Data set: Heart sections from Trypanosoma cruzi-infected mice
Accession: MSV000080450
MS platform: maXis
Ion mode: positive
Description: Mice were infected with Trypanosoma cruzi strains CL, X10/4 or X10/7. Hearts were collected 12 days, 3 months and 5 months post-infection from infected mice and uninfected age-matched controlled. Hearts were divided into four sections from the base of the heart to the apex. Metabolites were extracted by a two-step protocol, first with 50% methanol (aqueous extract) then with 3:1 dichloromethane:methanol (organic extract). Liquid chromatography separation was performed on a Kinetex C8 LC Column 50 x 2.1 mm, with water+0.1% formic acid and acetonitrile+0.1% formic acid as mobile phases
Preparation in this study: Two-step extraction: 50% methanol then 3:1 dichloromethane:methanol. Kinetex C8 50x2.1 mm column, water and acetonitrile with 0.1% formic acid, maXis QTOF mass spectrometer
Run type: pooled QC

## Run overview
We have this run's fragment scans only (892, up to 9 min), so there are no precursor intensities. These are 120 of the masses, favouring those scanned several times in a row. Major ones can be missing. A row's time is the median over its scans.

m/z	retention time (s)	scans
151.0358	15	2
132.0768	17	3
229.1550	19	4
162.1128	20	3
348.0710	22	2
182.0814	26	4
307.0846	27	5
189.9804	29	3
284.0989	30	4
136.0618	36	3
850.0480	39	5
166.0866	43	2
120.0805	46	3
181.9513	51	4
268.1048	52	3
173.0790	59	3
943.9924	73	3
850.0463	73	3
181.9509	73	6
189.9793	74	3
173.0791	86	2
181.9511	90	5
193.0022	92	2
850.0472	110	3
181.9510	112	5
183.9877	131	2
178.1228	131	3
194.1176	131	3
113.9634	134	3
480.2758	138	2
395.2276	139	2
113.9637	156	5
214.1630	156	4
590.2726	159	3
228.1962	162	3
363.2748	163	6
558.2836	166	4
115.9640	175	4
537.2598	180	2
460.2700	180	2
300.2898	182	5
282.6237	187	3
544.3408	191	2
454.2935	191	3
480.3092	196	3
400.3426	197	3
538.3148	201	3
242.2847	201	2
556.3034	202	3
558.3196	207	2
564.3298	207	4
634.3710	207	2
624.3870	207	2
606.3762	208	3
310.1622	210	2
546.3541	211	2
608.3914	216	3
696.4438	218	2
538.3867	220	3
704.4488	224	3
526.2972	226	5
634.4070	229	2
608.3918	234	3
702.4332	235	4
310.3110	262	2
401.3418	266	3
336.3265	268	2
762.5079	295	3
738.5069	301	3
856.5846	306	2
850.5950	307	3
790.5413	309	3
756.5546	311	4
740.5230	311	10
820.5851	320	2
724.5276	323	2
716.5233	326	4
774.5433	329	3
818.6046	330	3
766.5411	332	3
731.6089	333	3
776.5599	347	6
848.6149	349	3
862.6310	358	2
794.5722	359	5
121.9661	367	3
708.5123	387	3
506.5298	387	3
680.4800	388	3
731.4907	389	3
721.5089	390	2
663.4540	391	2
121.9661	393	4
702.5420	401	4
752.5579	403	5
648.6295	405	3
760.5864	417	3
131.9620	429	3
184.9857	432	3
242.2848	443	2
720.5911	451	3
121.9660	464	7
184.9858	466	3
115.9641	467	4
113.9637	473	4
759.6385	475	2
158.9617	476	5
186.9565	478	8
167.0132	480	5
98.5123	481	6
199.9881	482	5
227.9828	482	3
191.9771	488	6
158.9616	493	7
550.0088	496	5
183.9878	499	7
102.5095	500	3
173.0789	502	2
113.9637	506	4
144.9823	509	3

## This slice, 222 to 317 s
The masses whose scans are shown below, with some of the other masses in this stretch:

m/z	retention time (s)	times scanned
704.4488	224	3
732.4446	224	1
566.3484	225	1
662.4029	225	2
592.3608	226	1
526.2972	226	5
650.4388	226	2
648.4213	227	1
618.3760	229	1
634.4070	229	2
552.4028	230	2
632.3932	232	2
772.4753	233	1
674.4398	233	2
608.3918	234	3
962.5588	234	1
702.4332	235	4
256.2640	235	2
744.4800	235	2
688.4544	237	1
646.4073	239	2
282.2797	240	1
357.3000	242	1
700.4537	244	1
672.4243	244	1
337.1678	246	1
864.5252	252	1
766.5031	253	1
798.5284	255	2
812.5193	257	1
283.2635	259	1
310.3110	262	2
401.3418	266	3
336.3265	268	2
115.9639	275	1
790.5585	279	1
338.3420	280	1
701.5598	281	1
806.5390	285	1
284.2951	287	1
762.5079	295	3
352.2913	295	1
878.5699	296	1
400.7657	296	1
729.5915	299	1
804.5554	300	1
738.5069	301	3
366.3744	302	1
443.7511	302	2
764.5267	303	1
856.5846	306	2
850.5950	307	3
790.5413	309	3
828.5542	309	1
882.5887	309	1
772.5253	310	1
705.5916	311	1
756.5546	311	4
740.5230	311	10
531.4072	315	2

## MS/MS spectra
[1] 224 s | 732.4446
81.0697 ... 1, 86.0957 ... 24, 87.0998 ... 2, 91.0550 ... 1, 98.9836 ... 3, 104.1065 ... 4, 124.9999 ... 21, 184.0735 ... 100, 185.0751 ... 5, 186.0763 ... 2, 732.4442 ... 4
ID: Best ion formula, uncertain: C37H67NO11P+. (p = 0.65).
Peak assignments: 732.4442: C37H67NO11P+ (precursor); 86.0957: C5H12N+

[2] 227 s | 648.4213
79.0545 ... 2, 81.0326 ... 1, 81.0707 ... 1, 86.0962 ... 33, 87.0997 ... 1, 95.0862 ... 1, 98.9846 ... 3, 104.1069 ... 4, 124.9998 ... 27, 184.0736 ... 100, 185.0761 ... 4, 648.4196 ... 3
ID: Best ion formula, uncertain: C33H63NO9P+.
Peak assignments: 648.4196: C33H63NO9P+ (precursor); 86.0962: C5H12N+

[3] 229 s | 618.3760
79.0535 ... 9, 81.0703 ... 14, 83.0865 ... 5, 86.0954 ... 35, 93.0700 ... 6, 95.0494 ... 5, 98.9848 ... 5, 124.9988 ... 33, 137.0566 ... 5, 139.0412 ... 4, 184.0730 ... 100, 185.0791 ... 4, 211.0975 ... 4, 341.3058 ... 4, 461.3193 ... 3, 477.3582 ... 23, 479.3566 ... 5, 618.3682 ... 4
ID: Best ion formula, uncertain: C31H57NO9P+. (p = 0.85). Likely class: Glycerophospholipids.
Peak assignments: 477.3582: C29H49O5+; 98.9848: H4O4P+; 95.0494: C6H7O+; 93.0700: C7H9+; 83.0865: C6H11+; 81.0703: C6H9+; 79.0535: C6H7+

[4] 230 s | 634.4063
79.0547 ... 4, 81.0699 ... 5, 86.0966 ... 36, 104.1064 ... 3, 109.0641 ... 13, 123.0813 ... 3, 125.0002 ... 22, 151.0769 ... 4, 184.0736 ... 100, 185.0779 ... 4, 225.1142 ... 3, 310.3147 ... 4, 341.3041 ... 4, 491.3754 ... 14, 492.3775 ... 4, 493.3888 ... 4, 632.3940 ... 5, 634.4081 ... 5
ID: Tentatively the lipid PC 24:2;O (C32H60NO9P, [M+H]+). (p = 0.93).
Peak assignments: 634.4081: C32H61NO9P+ (precursor); 491.3754: C30H51O5+; 341.3041: C21H41O3+; 109.0641: C7H9O+; 86.0966: C5H12N+; 81.0699: C6H9+

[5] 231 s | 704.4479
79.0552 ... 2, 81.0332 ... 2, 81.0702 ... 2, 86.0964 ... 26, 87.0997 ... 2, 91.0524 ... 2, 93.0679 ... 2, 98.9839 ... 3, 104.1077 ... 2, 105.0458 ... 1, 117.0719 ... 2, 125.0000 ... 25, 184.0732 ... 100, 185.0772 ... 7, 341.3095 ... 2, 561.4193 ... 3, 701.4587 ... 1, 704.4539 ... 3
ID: Tentatively the lipid PC 28:3;O2 (C36H66NO10P, [M+H]+). (p = 0.65).
Peak assignments: 86.0964: C5H12N+

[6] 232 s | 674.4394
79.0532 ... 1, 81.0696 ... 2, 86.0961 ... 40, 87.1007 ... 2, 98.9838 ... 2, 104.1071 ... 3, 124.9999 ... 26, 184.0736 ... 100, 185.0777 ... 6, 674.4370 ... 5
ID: Best ion formula, uncertain: C35H65NO9P+. (p = 0.90). Likely class: Glycerophospholipids.
Peak assignments: 674.4370: C35H65NO9P+ (precursor); 86.0961: C5H12N+

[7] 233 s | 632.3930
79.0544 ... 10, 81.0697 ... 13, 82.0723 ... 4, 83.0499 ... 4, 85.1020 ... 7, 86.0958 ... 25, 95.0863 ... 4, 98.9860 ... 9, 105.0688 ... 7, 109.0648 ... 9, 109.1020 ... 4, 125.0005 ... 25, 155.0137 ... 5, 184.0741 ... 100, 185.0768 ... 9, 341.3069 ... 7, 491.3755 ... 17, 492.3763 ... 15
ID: Best ion formula, uncertain: C32H59NO9P+. (p = 0.76).
Peak assignments: 491.3755: C30H51O5+; 109.1020: C8H13+; 109.0648: C7H9O+; 95.0863: C7H11+; 86.0958: C5H12N+; 85.1020: C6H13+; 83.0499: C5H7O+; 81.0697: C6H9+; 79.0544: C6H7+

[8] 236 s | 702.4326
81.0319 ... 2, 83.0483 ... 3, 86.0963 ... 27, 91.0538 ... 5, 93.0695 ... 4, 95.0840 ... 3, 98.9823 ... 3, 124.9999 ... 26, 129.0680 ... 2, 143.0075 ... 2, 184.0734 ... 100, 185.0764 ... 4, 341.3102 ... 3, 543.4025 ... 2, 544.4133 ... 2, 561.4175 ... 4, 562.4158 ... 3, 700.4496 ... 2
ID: Probably PC 28:4;O2, C36H64NO10P, as [M+H]+. (p = 0.78).
Peak assignments: 91.0538: C7H7+; 86.0963: C5H12N+

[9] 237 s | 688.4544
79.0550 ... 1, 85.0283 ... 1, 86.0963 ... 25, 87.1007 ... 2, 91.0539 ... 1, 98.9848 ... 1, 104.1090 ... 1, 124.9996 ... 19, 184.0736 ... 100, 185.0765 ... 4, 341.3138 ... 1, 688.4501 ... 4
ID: Best ion formula, uncertain: C36H67NO9P+. (p = 0.88). Likely class: Glycerophospholipids.
Peak assignments: 688.4501: C36H67NO9P+ (precursor); 86.0963: C5H12N+

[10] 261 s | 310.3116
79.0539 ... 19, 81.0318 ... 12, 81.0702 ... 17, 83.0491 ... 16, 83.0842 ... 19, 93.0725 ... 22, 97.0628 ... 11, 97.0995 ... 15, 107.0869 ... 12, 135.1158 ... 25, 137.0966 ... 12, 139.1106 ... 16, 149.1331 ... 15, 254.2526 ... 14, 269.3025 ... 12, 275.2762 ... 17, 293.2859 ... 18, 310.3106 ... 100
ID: Best ion formula, uncertain: C20H40NO+. A better scan would help confirm this.

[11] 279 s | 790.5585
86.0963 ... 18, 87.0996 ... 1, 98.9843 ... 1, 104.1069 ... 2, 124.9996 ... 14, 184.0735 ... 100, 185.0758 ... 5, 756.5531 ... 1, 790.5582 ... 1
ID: Tentatively the lipid PC 34:2;O2 (C42H80NO10P, [M+H]+). (p = 0.63).
Peak assignments: 790.5582: C42H81NO10P+ (precursor); 86.0963: C5H12N+

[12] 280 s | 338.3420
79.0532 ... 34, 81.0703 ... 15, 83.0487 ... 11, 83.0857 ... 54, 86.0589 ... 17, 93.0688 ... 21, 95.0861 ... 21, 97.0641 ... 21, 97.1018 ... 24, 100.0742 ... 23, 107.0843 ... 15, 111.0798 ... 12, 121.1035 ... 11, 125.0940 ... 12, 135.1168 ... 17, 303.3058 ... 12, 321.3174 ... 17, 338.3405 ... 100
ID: Likely formula C22H43NO ([M+H]+, ion C22H44NO+).

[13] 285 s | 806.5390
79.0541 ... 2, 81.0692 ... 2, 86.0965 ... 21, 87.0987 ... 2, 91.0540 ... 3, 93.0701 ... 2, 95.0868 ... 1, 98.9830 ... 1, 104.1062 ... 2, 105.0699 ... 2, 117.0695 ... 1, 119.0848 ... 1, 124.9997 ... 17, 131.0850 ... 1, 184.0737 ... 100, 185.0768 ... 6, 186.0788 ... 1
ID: Best ion formula, uncertain: C45H77NO9P+.
Peak assignments: 86.0965: C5H12N+

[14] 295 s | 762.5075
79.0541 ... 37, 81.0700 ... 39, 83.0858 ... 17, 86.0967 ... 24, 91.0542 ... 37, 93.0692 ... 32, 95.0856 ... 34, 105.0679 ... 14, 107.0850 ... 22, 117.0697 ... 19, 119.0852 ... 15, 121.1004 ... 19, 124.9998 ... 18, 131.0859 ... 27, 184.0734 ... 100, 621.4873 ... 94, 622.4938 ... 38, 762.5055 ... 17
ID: The ion is C43H73NO8P+. (p = 1.00). Likely class: Glycerophospholipids.
Peak assignments: 762.5055: C43H73NO8P+ (precursor); 621.4873: C41H65O4+; 131.0859: C10H11+; 121.1004: C9H13+; 119.0852: C9H11+; 117.0697: C9H9+; 107.0850: C8H11+; 95.0856: C7H11+; 93.0692: C7H9+; 91.0542: C7H7+; 86.0967: C5H12N+; 83.0858: C6H11+; 81.0700: C6H9+; 79.0541: C6H7+

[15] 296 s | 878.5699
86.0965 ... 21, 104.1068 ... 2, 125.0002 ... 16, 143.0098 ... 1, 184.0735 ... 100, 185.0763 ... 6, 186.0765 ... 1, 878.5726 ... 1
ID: Fragments are those of a phosphatidylcholine. Mass fits PC 44:12, C52H80NO8P, as [M+H]+.
Peak assignments: 878.5726: C52H81NO8P+ (precursor); 86.0965: C5H12N+

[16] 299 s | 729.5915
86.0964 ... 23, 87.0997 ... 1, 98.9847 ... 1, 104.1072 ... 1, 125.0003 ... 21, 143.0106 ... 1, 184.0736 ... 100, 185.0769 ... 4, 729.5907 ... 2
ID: Lipid: SM 36:2;O2 (C41H81N2O6P, [M+H]+). Only the total of carbons and double bonds is known.
Peak assignments: 729.5907: C41H82N2O6P+ (precursor); 86.0964: C5H12N+

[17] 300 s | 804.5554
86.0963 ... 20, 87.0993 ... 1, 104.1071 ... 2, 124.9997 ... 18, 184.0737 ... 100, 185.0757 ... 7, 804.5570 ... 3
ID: Fragments are those of a phosphatidylcholine. Mass fits PC 38:7, C46H78NO8P, as [M+H]+. Sum composition; the individual chains are not resolved.
Peak assignments: 804.5570: C46H79NO8P+ (precursor); 86.0963: C5H12N+

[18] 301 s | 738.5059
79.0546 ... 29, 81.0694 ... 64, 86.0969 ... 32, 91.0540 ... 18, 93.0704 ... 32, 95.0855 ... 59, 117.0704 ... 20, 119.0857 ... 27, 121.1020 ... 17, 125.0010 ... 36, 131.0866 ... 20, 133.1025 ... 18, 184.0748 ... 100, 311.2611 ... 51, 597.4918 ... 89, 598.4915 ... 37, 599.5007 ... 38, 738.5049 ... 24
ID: The ion is C41H73NO8P+. (p = 0.99). Likely class: Glycerophospholipids.
Peak assignments: 738.5049: C41H73NO8P+ (precursor); 599.5007: C39H67O4+; 311.2611: C22H33N+•; 121.1020: C9H13+; 119.0857: C9H11+; 117.0704: C9H9+; 95.0855: C7H11+; 93.0704: C7H9+; 91.0540: C7H7+; 86.0969: C5H12N+; 81.0694: C6H9+; 79.0546: C6H7+

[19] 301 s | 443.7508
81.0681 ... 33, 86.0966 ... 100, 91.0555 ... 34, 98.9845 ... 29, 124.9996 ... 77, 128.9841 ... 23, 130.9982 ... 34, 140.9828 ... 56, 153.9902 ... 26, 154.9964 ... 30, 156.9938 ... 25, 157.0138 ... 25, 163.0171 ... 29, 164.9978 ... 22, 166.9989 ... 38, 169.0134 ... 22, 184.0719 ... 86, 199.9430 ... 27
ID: Fragments with one fitting formula: 157.0138 C6H5O5+, 86.0966 C5H12N+.

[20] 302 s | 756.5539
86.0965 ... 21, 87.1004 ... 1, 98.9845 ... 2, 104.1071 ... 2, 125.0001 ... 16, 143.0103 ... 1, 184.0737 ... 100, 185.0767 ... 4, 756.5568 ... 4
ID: PC 34:3, C42H78NO8P, [M+H]+; phosphatidylcholine by its class-specific fragments. Sum composition; the individual chains are not resolved.
Peak assignments: 756.5568: C42H79NO8P+ (precursor); 86.0965: C5H12N+

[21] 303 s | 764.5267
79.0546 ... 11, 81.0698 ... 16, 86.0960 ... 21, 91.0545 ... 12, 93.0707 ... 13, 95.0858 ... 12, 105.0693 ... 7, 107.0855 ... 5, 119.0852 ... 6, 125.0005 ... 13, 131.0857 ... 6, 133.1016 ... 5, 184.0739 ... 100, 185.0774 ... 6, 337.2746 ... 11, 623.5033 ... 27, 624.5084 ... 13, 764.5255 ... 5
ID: The ion is C43H75NO8P+. (p = 1.00). Likely class: Glycerophospholipids.
Peak assignments: 764.5255: C43H75NO8P+ (precursor); 623.5033: C41H67O4+; 337.2746: C21H37O3+; 133.1016: C10H13+; 131.0857: C10H11+; 119.0852: C9H11+; 107.0855: C8H11+; 105.0693: C8H9+; 95.0858: C7H11+; 93.0707: C7H9+; 91.0545: C7H7+; 86.0960: C5H12N+; 81.0698: C6H9+; 79.0546: C6H7+

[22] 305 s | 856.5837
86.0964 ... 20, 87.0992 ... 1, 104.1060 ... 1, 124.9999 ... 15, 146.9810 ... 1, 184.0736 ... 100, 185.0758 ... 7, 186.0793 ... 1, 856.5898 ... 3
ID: Level 3: PC 42:9 | C50H82NO8P | [M+H]+.
Peak assignments: 856.5898: C50H83NO8P+ (precursor); 86.0964: C5H12N+

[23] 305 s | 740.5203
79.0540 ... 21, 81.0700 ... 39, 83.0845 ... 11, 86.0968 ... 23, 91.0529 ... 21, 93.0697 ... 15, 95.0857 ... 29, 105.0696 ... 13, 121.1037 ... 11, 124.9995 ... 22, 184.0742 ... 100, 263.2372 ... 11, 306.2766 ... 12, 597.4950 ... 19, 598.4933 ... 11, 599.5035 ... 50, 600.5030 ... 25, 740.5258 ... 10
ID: The ion is C41H75NO8P+. (p = 1.00). Likely class: Glycerophospholipids.
Peak assignments: 740.5258: C41H75NO8P+ (precursor); 599.5035: C39H67O4+; 598.4933: C35H69NO4P+; 263.2372: C18H31O+; 105.0696: C8H9+; 95.0857: C7H11+; 93.0697: C7H9+; 86.0968: C5H12N+; 81.0700: C6H9+; 79.0540: C6H7+

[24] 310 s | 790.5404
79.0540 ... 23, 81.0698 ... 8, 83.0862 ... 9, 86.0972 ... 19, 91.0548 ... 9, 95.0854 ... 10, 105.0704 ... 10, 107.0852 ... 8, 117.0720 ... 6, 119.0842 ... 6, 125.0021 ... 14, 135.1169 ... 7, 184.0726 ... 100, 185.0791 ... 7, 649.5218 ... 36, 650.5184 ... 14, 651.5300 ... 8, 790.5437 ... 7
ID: The ion is C45H77NO8P+. (p = 0.98). Likely class: Glycerophospholipids.
Peak assignments: 790.5437: C45H77NO8P+ (precursor); 649.5218: C43H69O4+; 135.1169: C10H15+; 107.0852: C8H11+; 105.0704: C8H9+; 95.0854: C7H11+; 91.0548: C7H7+; 86.0972: C5H12N+; 83.0862: C6H11+; 81.0698: C6H9+; 79.0540: C6H7+

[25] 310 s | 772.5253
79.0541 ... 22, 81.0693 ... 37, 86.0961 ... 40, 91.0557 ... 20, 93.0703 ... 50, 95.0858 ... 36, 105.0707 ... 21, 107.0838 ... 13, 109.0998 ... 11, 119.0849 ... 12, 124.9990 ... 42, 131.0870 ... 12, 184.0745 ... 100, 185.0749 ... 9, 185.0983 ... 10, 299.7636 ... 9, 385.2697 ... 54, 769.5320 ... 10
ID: Fragments with one fitting formula: 119.0849 C9H11+, 105.0707 C8H9+, 95.0858 C7H11+, 93.0703 C7H9+, 86.0961 C5H12N+, 81.0693 C6H9+, 79.0541 C6H7+.

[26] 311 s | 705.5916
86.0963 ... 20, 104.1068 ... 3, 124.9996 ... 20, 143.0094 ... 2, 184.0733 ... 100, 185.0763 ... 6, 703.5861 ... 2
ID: SM 34:0;O2, C39H81N2O6P, [M+H]+; sphingomyelin by its class-specific fragments. Only the total of carbons and double bonds is known.
Peak assignments: 86.0963: C5H12N+

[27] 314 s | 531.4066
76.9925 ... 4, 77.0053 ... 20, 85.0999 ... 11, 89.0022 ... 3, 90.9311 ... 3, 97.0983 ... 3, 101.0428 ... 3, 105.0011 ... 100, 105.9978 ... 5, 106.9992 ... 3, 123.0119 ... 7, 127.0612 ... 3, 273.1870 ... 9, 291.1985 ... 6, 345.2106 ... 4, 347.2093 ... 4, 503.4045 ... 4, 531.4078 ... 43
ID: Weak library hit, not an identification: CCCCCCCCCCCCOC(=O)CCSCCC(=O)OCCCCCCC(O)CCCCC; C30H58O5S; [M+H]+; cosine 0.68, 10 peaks.

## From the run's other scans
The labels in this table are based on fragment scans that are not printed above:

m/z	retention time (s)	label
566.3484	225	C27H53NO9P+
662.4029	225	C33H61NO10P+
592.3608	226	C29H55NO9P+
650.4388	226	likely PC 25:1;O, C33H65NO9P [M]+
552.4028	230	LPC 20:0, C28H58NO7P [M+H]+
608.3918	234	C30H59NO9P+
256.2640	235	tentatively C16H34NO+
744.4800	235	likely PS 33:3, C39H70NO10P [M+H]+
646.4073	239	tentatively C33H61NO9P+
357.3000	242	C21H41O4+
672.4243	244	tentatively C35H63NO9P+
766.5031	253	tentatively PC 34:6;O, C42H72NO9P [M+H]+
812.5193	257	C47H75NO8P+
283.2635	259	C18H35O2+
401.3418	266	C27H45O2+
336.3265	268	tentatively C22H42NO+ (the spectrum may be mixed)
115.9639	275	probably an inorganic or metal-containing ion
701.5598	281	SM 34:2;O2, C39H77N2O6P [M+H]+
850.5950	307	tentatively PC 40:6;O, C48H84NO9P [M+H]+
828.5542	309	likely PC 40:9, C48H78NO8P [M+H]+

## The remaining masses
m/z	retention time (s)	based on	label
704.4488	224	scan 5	tentatively PC 28:3;O2, C36H66NO10P [M+H]+
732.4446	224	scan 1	tentatively C37H67NO11P+
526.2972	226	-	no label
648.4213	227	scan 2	tentatively C33H63NO9P+
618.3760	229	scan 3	tentatively C31H57NO9P+
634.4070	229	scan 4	tentatively PC 24:2;O, C32H60NO9P [M+H]+
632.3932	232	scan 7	tentatively C32H59NO9P+
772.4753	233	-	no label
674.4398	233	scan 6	tentatively C35H65NO9P+
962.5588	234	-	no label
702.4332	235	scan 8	likely PC 28:4;O2, C36H64NO10P [M+H]+
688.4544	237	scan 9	tentatively C36H67NO9P+
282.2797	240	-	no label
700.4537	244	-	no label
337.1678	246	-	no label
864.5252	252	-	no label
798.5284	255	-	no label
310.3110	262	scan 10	tentatively C20H40NO+
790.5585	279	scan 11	tentatively PC 34:2;O2, C42H80NO10P [M+H]+
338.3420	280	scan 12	probably C22H43NO [M+H]+
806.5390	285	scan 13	tentatively C45H77NO9P+
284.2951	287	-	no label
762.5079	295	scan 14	C43H73NO8P+
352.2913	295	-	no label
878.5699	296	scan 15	PC 44:12, C52H80NO8P [M+H]+
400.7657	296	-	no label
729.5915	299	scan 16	SM 36:2;O2, C41H81N2O6P [M+H]+
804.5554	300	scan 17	PC 38:7, C46H78NO8P [M+H]+
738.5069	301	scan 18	C41H73NO8P+
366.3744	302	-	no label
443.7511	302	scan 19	no label
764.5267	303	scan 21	C43H75NO8P+
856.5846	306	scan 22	PC 42:9, C50H82NO8P [M+H]+
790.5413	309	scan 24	C45H77NO8P+
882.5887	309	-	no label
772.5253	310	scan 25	no label
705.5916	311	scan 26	SM 34:0;O2, C39H81N2O6P [M+H]+
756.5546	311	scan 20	PC 34:3, C42H78NO8P [M+H]+
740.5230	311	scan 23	C41H75NO8P+
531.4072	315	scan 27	no label